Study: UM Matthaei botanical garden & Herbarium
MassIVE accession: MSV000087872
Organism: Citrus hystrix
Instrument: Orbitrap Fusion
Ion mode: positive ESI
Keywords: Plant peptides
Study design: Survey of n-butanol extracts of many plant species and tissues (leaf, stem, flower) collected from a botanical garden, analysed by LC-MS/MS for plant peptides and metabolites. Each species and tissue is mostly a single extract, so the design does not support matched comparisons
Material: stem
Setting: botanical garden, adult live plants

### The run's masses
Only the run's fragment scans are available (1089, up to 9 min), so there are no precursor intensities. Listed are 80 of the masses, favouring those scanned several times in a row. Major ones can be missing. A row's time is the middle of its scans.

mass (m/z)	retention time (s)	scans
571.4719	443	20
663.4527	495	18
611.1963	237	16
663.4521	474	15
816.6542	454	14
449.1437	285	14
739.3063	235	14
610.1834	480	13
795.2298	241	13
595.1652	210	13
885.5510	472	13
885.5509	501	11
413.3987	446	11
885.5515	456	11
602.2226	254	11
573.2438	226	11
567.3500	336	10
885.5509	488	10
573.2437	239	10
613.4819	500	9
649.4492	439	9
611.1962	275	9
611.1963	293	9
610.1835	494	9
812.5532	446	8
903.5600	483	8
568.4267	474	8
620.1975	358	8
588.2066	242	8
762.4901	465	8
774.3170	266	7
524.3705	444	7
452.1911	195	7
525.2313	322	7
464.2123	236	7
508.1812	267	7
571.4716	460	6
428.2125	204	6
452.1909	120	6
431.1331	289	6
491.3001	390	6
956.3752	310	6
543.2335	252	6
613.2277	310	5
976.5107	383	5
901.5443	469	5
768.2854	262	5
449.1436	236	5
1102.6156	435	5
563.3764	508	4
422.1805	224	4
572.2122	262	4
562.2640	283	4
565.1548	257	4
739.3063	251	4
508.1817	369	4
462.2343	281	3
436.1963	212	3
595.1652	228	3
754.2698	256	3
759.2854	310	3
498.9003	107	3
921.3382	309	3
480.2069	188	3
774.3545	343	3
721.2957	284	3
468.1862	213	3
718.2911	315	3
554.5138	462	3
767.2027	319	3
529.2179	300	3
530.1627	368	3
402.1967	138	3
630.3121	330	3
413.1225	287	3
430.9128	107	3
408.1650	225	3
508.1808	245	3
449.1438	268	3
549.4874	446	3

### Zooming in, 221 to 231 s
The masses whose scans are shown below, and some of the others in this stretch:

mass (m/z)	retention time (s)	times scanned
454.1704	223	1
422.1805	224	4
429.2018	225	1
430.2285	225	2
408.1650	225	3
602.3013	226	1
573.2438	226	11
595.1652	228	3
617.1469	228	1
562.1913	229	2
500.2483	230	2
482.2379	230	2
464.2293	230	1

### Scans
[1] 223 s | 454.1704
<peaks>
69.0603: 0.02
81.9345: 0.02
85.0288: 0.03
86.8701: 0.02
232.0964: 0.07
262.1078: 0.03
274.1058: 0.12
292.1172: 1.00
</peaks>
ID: Fragments: 292.1172 C15H18NO5+, 232.0964 C13H14NO3+. Ion C21H28NO10+, likely [M+H]+ of C21H27NO10; structure open.

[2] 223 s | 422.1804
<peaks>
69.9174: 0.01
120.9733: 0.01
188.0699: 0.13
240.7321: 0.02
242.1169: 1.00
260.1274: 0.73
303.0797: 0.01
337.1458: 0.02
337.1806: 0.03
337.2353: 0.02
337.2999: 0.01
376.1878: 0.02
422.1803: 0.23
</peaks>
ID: Assigned ions: 260.1274 C15H18NO3+, 242.1169 C15H16NO2+. Ion C21H28NO8+, likely [M+H]+ of C21H27NO8; structure open. Likely class: Quinolines and derivatives.

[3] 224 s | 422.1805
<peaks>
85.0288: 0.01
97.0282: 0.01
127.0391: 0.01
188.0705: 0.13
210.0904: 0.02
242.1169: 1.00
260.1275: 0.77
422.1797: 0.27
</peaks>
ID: The ion is C21H28NO8+. Likely class: Quinolines and derivatives.

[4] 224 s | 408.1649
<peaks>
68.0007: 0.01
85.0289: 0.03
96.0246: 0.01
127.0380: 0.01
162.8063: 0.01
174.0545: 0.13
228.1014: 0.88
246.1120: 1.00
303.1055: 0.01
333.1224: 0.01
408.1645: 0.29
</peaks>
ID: Assigned ions: 246.1120 C14H16NO3+, 228.1014 C14H14NO2+. Ion C20H26NO8+, likely [M+H]+ of C20H25NO8; structure open.

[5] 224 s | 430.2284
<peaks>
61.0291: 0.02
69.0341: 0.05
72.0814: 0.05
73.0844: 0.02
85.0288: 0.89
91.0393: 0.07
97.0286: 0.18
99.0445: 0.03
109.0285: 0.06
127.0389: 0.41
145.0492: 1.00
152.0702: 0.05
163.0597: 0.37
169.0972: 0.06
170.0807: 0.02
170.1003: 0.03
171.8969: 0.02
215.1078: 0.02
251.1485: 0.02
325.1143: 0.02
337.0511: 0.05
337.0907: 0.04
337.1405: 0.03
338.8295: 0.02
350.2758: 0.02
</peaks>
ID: Assigned product ions: 145.0492 C6H9O4+, 85.0288 C4H5O2+. Ion C17H36NO11+, likely [M+NH4]+ of C17H32O11; structure open. Likely class: Fatty Acyls.
Candidates for C17H32O11 [M+NH4]+, with the chance of each: CCCCCOC1OC(CO)C(OC2OC(CO)C(O)C(O)C2O)C(O)C1O (0.06); CCCC(C)OC1OC(COC2OC(CO)C(O)C(O)C2O)C(O)C(O)C1O (0.04); Isopentyl gentiobioside, CC(C)CCOC1OC(COC2OC(CO)C(O)C(O)C2O)C(O)C(O)C1O (0.03); not listed (0.87)

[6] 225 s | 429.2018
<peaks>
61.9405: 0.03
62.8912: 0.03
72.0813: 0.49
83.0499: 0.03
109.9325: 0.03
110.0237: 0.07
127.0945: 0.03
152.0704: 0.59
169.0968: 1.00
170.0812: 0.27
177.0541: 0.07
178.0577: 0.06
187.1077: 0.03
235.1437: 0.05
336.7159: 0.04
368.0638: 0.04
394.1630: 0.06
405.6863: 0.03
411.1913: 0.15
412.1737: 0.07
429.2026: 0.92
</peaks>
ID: Assigned product ions: 411.1913 C23H27N2O5+, 170.0812 C8H12NO3+, 169.0968 C8H13N2O2+, 152.0704 C8H10NO2+, 110.0237 C5H4NO2+, 72.0813 C4H10N+. Ion C23H29N2O6+, likely [M+H]+ of C23H28N2O6; structure open.

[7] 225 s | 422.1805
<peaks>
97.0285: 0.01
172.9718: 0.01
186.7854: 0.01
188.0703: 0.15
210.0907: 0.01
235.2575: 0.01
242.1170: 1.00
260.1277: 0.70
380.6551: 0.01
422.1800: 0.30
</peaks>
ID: Assigned ions: 260.1277 C15H18NO3+, 242.1170 C15H16NO2+, 188.0703 C11H10NO2+. Ion C21H28NO8+, likely [M+H]+ of C21H27NO8; structure open. Likely class: Quinolines and derivatives.

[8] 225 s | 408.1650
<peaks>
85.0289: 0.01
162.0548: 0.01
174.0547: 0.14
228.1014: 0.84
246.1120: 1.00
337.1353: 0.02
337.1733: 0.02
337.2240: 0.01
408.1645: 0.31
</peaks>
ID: Fragment formulas: 246.1120 C14H16NO3+, 228.1014 C14H14NO2+, 174.0547 C10H8NO2+. The ion is C20H26NO8+.

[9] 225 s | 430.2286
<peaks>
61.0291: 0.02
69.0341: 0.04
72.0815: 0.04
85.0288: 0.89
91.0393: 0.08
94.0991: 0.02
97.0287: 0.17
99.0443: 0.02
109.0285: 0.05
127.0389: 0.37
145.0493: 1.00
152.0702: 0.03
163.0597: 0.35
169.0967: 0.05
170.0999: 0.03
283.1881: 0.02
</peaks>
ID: Fragment formulas: 145.0493 C6H9O4+, 127.0389 C6H7O3+, 85.0288 C4H5O2+. Ion C17H36NO11+, likely [M+NH4]+ of C17H32O11; structure open.
Candidates for C17H32O11 [M+NH4]+, with the chance of each: CCCCCOC1OC(CO)C(OC2OC(CO)C(O)C(O)C2O)C(O)C1O (0.06); CCCC(C)OC1OC(COC2OC(CO)C(O)C(O)C2O)C(O)C(O)C1O (0.04); Isopentyl gentiobioside, CC(C)CCOC1OC(COC2OC(CO)C(O)C(O)C2O)C(O)C(O)C1O (0.03); not listed (0.87)

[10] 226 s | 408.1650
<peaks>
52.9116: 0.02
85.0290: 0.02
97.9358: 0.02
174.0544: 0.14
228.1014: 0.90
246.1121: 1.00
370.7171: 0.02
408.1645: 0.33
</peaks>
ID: Peaks explained: 246.1121 C14H16NO3+, 228.1014 C14H14NO2+, 174.0544 C10H8NO2+. Ion C20H26NO8+, likely [M+H]+ of C20H25NO8; structure open.

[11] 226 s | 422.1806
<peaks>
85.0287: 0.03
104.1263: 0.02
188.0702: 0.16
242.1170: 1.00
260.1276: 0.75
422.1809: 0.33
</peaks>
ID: Peaks explained: 260.1276 C15H18NO3+, 242.1170 C15H16NO2+, 188.0702 C11H10NO2+. Ion C21H28NO8+, likely [M+H]+ of C21H27NO8; structure open. Likely class: Quinolines and derivatives.

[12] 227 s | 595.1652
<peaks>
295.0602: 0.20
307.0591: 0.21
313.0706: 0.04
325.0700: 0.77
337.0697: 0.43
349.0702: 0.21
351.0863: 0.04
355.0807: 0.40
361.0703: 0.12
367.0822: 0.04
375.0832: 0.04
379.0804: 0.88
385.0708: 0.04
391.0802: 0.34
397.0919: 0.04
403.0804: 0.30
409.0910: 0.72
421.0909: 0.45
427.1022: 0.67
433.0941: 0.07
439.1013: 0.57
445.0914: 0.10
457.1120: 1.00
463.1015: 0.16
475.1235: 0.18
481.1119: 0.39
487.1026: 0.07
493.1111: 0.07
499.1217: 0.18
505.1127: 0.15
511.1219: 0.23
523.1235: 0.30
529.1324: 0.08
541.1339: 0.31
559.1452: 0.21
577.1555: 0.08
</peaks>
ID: Assigned product ions: 457.1120 C23H21O10+, 427.1022 C22H19O9+, 325.0700 C18H13O6+. C27H30O15, seen as [M+H]+. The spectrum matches Vicenin 2, O=c1cc(-c2ccc(O)cc2)oc2c(C3OC(CO)C(O)C(O)C3O)c(O)c(C3OC(CO)C(O)C(O)C3O)c(O)c12 (MSI level 2).

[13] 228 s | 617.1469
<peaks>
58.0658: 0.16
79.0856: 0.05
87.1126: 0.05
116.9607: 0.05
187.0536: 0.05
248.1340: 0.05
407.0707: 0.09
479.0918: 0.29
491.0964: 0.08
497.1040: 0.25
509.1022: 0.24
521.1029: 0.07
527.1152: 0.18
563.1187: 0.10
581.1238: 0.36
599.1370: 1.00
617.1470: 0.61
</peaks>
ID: Appears at about the same time as scan 12, and the two masses fit one molecule, C27H30O15, as [M+H]+ there and [M+Na]+ here. Assigned ions: 599.1370 C27H28NaO14+, 527.1152 C24H24NaO12+, 497.1040 C23H22NaO11+, 491.0964 C26H19O10+. [M+Na]+ of C27H30O15, probably Vicenin 2, O=c1cc(-c2ccc(O)cc2)oc2c(C3OC(CO)C(O)C(O)C3O)c(O)c(C3OC(CO)C(O)C(O)C3O)c(O)c12.
Candidates for C27H30O15 [M+Na]+, with the chance of each: Vicenin 2, O=c1cc(-c2ccc(O)cc2)oc2c(C3OC(CO)C(O)C(O)C3O)c(O)c(C3OC(CO)C(O)C(O)C3O)c(O)c12 (0.82); O=c1c(-c2ccc(O)cc2)coc2c(C3OC(CO)C(O)C(O)C3O)c(O)c(C3OC(CO)C(O)C(O)C3O)c(O)c12 (0.04); not listed (0.14)

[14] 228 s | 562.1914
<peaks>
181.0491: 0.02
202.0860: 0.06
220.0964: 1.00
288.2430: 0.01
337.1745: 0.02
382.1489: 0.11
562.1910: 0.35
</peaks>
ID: Fragments: 382.1489 C18H24NO8+, 220.0964 C12H14NO3+, 202.0860 C12H12NO2+. The ion is C27H32NO12+.

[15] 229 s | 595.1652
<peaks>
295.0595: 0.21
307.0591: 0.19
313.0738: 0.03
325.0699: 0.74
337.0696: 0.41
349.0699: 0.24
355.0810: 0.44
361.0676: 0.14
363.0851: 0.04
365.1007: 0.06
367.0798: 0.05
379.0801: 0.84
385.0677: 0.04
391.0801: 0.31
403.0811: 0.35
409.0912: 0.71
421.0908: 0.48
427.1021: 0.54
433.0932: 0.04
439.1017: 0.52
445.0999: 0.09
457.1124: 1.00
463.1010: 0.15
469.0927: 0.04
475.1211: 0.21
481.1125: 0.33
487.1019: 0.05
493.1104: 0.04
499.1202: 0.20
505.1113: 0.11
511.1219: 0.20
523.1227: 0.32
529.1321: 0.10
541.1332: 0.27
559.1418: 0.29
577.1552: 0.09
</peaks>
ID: Assigned ions: 457.1124 C23H21O10+, 427.1021 C22H19O9+, 325.0699 C18H13O6+. C27H30O15, seen as [M+H]+. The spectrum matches Vicenin 2, O=c1cc(-c2ccc(O)cc2)oc2c(C3OC(CO)C(O)C(O)C3O)c(O)c(C3OC(CO)C(O)C(O)C3O)c(O)c12 (MSI level 2). Class: Flavonoids.

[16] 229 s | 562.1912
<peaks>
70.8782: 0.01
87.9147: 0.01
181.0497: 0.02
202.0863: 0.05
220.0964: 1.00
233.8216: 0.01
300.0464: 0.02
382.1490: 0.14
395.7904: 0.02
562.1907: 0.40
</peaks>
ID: Fragment formulas: 382.1490 C18H24NO8+, 220.0964 C12H14NO3+, 202.0863 C12H12NO2+. The ion is C27H32NO12+.

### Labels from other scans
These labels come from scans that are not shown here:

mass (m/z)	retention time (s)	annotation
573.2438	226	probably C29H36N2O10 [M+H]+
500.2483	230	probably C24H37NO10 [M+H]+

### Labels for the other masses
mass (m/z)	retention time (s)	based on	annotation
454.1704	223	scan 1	probably C21H27NO10 [M+H]+
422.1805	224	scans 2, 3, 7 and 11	probably C21H27NO8 [M+H]+
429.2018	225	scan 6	probably C23H28N2O6 [M+H]+
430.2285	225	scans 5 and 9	probably C17H32O11 [M+NH4]+
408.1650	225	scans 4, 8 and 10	probably C20H25NO8 [M+H]+
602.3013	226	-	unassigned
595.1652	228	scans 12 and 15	putatively Vicenin 2, C27H30O15 [M+H]+
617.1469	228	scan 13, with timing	probably [M+Na]+ of the molecule that gives 595.1652 (putatively Vicenin 2)
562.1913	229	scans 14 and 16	C27H32NO12+
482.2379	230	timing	probably [M+H-H2O]+ of the molecule that gives 500.2483 (C24H37NO10)
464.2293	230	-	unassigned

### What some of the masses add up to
- At 228 s, 2 masses probably come from one molecule, putatively Vicenin 2 (C27H30O15): 595.1652 [M+H]+ and 617.1469 [M+Na]+.
- At 230 s, 2 masses probably come from one molecule, C24H37NO10: 500.2483 [M+H]+ and 482.2379 [M+H-H2O]+.